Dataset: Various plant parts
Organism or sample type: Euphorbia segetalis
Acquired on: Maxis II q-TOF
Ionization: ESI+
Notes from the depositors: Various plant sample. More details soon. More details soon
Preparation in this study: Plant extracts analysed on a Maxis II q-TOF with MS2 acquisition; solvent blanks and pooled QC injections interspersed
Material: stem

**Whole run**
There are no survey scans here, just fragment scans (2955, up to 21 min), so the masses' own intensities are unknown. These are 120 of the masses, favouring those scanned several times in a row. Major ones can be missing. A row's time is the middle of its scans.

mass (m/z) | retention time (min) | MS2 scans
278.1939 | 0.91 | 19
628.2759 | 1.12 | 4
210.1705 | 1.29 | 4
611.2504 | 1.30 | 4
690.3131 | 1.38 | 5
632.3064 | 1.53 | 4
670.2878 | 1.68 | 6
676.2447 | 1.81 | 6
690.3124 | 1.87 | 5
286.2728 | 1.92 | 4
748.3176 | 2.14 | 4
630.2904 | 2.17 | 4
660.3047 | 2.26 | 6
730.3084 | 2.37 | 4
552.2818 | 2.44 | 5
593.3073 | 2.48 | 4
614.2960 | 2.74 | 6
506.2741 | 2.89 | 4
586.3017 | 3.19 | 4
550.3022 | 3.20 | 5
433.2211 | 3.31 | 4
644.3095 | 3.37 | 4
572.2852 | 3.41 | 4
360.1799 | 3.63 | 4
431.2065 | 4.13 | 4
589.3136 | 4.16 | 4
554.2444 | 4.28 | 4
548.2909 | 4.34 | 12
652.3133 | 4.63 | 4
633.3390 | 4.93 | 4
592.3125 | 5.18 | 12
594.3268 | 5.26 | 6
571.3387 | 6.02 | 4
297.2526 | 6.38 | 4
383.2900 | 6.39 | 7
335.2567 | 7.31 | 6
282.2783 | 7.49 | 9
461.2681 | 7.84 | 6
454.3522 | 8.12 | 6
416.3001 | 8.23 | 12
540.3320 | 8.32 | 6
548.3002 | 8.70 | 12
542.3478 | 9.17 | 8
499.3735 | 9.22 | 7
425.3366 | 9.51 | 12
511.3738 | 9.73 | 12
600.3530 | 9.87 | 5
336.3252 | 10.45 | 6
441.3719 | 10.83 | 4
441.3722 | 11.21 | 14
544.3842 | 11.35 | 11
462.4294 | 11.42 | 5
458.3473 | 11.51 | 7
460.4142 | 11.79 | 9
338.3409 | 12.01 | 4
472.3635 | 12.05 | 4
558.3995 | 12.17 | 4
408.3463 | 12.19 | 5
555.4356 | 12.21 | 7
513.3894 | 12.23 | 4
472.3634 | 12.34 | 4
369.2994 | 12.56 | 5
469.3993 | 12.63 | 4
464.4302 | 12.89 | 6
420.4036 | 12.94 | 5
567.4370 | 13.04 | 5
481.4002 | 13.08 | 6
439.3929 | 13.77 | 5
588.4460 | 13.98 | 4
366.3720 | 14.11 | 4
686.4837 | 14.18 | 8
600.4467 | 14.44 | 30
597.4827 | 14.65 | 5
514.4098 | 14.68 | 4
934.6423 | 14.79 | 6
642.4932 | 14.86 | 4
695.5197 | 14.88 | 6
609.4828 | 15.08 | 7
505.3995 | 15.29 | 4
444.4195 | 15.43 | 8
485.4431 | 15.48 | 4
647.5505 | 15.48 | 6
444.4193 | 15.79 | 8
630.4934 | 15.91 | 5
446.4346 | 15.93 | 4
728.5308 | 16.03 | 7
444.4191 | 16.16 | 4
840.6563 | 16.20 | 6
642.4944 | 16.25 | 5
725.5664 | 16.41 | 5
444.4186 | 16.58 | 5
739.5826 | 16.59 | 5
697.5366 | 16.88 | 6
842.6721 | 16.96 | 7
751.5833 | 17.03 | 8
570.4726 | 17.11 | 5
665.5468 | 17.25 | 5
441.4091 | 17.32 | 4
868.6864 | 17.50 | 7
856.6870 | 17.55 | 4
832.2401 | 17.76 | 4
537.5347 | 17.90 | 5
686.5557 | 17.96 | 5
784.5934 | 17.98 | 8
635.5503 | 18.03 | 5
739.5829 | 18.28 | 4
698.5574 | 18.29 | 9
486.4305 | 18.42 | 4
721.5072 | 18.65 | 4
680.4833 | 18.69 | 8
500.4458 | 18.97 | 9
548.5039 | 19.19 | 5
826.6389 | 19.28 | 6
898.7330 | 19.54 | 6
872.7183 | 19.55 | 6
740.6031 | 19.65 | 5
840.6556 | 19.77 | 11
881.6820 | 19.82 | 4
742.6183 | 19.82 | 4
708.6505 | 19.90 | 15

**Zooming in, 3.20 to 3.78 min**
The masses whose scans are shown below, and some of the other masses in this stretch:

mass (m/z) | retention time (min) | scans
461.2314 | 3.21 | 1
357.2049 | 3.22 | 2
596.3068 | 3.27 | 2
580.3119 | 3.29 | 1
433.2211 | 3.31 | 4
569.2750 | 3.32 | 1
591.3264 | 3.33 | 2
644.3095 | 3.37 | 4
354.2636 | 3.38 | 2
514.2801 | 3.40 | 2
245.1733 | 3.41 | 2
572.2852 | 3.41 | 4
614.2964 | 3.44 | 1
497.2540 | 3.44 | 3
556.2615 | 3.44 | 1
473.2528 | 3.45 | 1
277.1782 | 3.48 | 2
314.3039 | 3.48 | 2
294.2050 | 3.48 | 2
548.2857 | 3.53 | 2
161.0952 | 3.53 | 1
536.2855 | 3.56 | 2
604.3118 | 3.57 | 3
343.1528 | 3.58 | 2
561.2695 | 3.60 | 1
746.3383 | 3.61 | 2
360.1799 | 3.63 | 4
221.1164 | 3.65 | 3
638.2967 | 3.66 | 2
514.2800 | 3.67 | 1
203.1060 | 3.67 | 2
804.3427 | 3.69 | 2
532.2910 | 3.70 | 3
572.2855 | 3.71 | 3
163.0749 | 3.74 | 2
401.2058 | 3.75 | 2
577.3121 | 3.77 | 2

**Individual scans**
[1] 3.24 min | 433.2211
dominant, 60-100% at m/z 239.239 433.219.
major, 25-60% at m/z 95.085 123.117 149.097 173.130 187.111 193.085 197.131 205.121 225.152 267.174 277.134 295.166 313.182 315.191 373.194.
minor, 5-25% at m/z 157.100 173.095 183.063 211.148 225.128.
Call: Best ion formula, uncertain: C24H33O7+. A better scan would help confirm this.

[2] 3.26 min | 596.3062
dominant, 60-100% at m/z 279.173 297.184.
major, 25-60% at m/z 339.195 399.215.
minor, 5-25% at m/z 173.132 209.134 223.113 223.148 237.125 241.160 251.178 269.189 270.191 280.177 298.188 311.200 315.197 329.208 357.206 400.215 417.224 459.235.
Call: Assigned product ions: 339.195 C22H27O3+, 297.184 C20H25O2+, 279.173 C20H23O+. Likely formula C30H42O11 ([M+NH4]+, ion C30H46NO11+).

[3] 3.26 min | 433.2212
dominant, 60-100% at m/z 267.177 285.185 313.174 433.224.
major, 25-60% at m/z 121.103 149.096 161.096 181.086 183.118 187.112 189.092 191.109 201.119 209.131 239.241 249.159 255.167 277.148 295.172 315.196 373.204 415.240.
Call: Peaks explained: 373.204 C22H29O5+, 285.185 C19H25O2+, 209.131 C16H17+. Best ion formula, uncertain: C24H33O7+.

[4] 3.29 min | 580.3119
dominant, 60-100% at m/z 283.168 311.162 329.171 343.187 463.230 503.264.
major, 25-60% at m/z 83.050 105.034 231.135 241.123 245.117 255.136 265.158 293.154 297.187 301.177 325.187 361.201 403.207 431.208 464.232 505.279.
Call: Fragment formulas: 503.264 C28H39O8+, 463.230 C25H35O8+, 343.187 C21H27O4+, 329.171 C20H25O4+, 311.162 C20H23O3+, 283.168 C19H23O2+. Ion formula C30H46NO10+; adduct and structure open.

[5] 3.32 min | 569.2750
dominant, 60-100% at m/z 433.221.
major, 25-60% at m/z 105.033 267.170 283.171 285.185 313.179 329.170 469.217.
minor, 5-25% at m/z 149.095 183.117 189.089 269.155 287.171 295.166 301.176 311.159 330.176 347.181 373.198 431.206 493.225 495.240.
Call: Fragments: 433.221 C24H33O7+, 105.033 C7H5O+. Best ion formula, uncertain: C32H41O9+.

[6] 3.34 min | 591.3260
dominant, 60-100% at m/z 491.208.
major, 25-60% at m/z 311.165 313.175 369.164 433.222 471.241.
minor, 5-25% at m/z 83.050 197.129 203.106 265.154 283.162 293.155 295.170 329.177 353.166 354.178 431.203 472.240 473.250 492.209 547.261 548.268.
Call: Ion formula C31H47N2O9+; adduct and structure open. Another ion of the same compound would help confirm this.

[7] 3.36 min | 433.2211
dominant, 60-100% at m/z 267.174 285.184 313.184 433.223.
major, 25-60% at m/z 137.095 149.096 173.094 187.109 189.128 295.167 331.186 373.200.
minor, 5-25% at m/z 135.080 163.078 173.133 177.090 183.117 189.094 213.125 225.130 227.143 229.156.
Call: Losses from the precursor: C2H4O2 to 373.200. Peaks explained: 373.200 C22H29O5+, 285.184 C19H25O2+, 267.174 C19H23O+. Likely formula C24H32O7 ([M+H]+, ion C24H33O7+).

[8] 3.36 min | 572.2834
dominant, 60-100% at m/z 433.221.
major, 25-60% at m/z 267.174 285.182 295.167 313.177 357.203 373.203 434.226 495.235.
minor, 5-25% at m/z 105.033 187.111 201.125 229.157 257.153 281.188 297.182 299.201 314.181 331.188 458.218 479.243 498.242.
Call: Assigned product ions: 433.221 C24H33O7+, 357.203 C22H29O4+, 313.177 C20H25O3+, 285.182 C19H25O2+. Likely formula C31H38O9 ([M+NH4]+, ion C31H42NO9+).

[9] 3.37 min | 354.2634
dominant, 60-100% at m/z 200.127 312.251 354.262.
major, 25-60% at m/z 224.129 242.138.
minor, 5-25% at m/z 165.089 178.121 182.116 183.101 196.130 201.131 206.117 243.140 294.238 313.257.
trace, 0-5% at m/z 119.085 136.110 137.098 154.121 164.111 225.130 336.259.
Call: Peaks explained: 312.251 C18H34NO3+, 200.127 C10H18NO3+. Ion formula C20H36NO4+; adduct and structure open.

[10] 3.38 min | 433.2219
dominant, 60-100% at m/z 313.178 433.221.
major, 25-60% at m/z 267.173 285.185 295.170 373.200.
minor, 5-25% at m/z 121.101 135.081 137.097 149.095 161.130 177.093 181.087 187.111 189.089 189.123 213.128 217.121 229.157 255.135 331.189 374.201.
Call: Losses from the precursor: C2H4O2 to 373.200. Fragment formulas: 373.200 C22H29O5+, 313.178 C20H25O3+, 295.170 C20H23O2+, 285.185 C19H25O2+, 267.173 C19H23O+, 187.111 C13H15O+. Likely formula C24H32O7 ([M+H]+, ion C24H33O7+).

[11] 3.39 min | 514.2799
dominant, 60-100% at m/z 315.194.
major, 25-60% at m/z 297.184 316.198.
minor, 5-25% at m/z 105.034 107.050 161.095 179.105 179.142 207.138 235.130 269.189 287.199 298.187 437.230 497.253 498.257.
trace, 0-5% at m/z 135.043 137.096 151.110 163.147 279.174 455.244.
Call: Peaks explained: 315.194 C20H27O3+, 297.184 C20H25O2+, 207.138 C13H19O2+. Likely formula C29H36O7 ([M+NH4]+, ion C29H40NO7+).

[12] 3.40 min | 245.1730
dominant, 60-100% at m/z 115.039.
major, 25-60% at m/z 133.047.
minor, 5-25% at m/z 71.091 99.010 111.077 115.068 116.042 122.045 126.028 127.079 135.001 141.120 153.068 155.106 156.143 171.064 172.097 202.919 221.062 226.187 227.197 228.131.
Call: Likely formula C13H24O4 ([M+H]+, ion C13H25O4+). A better scan would help confirm this.

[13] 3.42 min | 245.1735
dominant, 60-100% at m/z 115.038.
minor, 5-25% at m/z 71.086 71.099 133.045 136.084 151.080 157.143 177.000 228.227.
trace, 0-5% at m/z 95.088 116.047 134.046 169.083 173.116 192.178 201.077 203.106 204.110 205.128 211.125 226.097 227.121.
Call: Fragments: 115.038 C5H7O3+, 71.086 C5H11+. Best ion formula, uncertain: C13H25O4+.

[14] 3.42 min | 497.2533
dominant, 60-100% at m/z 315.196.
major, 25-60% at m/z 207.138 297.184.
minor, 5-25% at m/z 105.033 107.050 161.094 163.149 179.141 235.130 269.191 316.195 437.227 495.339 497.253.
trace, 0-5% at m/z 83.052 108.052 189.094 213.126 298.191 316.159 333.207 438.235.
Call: Elutes with scan 11, and together they fit one molecule, C29H36O7, as [M+NH4]+ there and [M+H]+ here. So this ion is probably C29H37O7+.

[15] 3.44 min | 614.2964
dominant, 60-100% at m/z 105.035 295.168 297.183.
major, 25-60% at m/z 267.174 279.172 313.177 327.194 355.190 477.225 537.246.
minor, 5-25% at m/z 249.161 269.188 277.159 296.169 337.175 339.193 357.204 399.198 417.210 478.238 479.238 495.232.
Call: Peaks explained: 297.183 C20H25O2+, 295.168 C20H23O2+. Likely formula C33H40O10 ([M+NH4]+, ion C33H44NO10+).
Chance of each structure for C33H40O10 [M+NH4]+: C=C1C(OC(C)=O)CC(=O)C(C)(C)C=CC(C)C(=O)C2(OC(C)=O)CC(C)C(OC(C)=O)C2C1OC(=O)c1ccccc1: 0.05 | CC(=O)OC1C(C)=CC(=O)C(OC(C)=O)C(C)(C)C=CC(C)C(=O)C2(OC(C)=O)CC(C)C(OC(=O)c3ccccc3)C12: 0.04 | C=C1CC(OC(C)=O)C(=O)C(C)(C)C=CC(C)C(=O)C2(OC(C)=O)CC(C)C(OC(=O)c3ccccc3)C2C1OC(C)=O: 0.04 | not listed: 0.87

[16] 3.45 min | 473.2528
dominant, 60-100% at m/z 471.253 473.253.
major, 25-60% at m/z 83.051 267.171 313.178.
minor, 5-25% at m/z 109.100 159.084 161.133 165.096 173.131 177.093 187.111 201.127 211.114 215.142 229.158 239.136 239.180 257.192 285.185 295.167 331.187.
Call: Assigned product ions: 313.178 C20H25O3+, 267.171 C19H23O+. Best ion formula, uncertain: C27H37O7+.

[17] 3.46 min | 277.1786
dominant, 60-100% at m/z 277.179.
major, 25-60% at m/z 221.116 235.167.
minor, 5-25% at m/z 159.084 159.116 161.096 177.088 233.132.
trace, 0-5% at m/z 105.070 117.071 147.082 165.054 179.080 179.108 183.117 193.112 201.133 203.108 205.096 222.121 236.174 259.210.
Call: Losses from the precursor: C2H2O to 235.167, C4H8 to 221.116. Fragment formulas: 235.167 C15H23O2+, 221.116 C13H17O3+, 161.096 C11H13O+, 159.116 C12H15+. Likely formula C17H24O3 ([M+H]+, ion C17H25O3+).
Chance of each structure for C17H24O3 [M+H]+: (2,6-ditert-butyl-4-formylphenyl) acetate, CC(=O)Oc1c(C(C)(C)C)cc(C=O)cc1C(C)(C)C: 0.08 | 1-(3,5-ditert-butyl-4-hydroxyphenyl)propane-1,2-dione, CC(=O)C(=O)c1cc(C(C)(C)C)c(O)c(C(C)(C)C)c1: 0.06 | not listed: 0.86

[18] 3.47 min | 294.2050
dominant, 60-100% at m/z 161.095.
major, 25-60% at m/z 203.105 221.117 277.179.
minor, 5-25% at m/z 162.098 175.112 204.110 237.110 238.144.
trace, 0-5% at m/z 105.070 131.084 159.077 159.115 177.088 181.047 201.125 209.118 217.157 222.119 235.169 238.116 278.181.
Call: Elutes with scan 17, and the two masses fit one molecule, C17H24O3, as [M+H]+ there and [M+NH4]+ here. The ion is then C17H28NO3+.

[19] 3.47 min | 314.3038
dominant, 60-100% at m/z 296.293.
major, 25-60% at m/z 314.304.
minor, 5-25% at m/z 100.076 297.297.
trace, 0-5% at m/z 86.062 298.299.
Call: Assigned product ions: 296.293 C19H38NO+, 100.076 C5H10NO+. Likely formula C19H39NO2 ([M+H]+, ion C19H40NO2+).

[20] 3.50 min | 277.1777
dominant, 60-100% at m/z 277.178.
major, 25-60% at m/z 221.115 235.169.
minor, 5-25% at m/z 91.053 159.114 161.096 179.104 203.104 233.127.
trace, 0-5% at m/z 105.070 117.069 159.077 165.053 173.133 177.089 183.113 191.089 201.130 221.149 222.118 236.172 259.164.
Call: Losses from the precursor: C4H8 to 221.115. Peaks explained: 235.169 C15H23O2+, 221.115 C13H17O3+, 161.096 C11H13O+. Likely formula C17H24O3 ([M+H]+, ion C17H25O3+).

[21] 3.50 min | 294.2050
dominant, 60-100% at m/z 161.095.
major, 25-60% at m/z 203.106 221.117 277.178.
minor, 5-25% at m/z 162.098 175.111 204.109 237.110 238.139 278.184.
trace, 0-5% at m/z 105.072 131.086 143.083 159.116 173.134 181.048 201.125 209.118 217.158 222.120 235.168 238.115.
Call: Comes out with scan 17, and together they fit one molecule, C17H24O3, as [M+H]+ there and [M+NH4]+ here. So this ion is probably C17H28NO3+.

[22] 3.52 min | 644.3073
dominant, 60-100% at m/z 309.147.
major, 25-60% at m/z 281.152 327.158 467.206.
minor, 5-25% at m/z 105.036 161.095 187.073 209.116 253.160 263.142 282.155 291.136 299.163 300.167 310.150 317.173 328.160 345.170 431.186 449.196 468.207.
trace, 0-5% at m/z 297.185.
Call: Assigned product ions: 467.206 C27H31O7+, 327.158 C20H23O4+, 309.147 C20H21O3+, 299.163 C19H23O3+, 281.152 C19H21O2+, 209.116 C12H17O3+. Likely formula C34H42O11 ([M+NH4]+, ion C34H46NO11+).

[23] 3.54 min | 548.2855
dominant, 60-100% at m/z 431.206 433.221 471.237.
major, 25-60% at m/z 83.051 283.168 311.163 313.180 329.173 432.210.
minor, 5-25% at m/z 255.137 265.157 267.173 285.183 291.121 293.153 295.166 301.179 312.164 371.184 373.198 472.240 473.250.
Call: Fragment formulas: 471.237 C27H35O7+, 431.206 C24H31O7+. Likely formula C29H38O9 ([M+NH4]+, ion C29H42NO9+).
Chance of each structure for C29H38O9 [M+NH4]+: CC=C(C)C(=O)OC1C(OC(C)=O)C(C)=CC23OC2(CC(C)C3=O)C(=O)C(C)C(OC(C)=O)C2C1C2(C)C: 0.14 | not listed: 0.86

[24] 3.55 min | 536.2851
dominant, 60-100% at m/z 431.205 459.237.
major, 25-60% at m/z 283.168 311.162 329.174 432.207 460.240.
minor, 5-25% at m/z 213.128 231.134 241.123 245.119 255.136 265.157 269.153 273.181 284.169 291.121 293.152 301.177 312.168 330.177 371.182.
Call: Peaks explained: 459.237 C26H35O7+, 431.205 C24H31O7+, 329.174 C20H25O4+, 311.162 C20H23O3+. Likely formula C28H38O9 ([M+NH4]+, ion C28H42NO9+).

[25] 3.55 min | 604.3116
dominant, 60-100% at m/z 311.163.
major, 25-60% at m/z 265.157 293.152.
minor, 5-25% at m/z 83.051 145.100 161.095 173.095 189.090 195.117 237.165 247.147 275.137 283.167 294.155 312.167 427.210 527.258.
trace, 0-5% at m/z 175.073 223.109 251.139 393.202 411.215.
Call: Fragments: 427.210 C25H31O6+, 311.163 C20H23O3+, 293.152 C20H21O2+, 283.167 C19H23O2+, 265.157 C19H21O+, 161.095 C11H13O+. Likely formula C32H42O10 ([M+NH4]+, ion C32H46NO10+). Likely class: Prenol lipids.

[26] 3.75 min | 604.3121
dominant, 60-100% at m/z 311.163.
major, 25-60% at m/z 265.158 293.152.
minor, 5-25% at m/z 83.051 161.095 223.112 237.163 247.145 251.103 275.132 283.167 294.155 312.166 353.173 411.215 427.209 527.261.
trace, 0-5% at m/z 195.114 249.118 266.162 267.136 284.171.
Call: Likely formula C32H42O10 ([M+NH4]+, ion C32H46NO10+).

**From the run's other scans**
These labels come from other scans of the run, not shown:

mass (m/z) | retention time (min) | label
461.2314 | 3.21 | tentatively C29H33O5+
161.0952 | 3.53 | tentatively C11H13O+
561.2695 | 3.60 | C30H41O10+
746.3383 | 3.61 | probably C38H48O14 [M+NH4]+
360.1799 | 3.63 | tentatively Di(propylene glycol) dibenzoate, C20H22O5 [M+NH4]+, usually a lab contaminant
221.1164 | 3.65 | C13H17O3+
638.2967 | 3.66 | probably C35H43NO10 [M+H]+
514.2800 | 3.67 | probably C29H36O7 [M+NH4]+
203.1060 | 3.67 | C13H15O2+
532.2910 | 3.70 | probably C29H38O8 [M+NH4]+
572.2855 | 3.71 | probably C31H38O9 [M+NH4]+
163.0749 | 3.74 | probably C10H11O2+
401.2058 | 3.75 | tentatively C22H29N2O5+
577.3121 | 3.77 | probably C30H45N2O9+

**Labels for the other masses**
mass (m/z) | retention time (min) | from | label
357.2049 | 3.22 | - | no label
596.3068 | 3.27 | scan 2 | probably C30H42O11 [M+NH4]+
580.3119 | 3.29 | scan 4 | C30H46NO10+
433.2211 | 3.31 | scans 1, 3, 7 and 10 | probably C24H32O7 [M+H]+
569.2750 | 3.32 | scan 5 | tentatively C32H41O9+
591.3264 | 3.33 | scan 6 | probably C31H47N2O9+
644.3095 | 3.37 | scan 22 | probably C34H42O11 [M+NH4]+
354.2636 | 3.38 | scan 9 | C20H36NO4+
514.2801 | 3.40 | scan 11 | probably C29H36O7 [M+NH4]+
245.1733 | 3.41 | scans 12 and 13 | probably C13H24O4 [M+H]+
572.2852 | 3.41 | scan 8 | probably C31H38O9 [M+NH4]+
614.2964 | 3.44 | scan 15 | probably C33H40O10 [M+NH4]+
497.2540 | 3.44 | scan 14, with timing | probably [M+H]+ of the molecule that gives 514.2801 (C29H36O7)
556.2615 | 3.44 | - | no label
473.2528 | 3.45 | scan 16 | tentatively C27H37O7+
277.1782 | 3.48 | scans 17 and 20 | probably C17H24O3 [M+H]+
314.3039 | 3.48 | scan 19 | probably C19H39NO2 [M+H]+
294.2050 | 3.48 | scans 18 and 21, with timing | probably [M+NH4]+ of the molecule that gives 277.1782 (C17H24O3)
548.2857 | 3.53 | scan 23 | probably C29H38O9 [M+NH4]+
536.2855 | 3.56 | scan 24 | probably C28H38O9 [M+NH4]+
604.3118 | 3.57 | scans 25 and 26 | probably C32H42O10 [M+NH4]+
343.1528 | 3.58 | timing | probably [M+H]+ of the molecule that gives 360.1799 (tentatively Di(propylene glycol) dibenzoate), usually a lab contaminant
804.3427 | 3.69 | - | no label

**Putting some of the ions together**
- At 3.40 min, 2 masses probably come from one molecule, C29H36O7: 514.2801 [M+NH4]+ and 497.2540 [M+H]+.
- At 3.48 min, 2 masses probably come from one molecule, C17H24O3: 277.1782 [M+H]+ and 294.2050 [M+NH4]+.
- At 3.63 min, 2 masses probably come from one molecule, tentatively Di(propylene glycol) dibenzoate (C20H22O5), usually a lab contaminant: 360.1799 [M+NH4]+ and 343.1528 [M+H]+.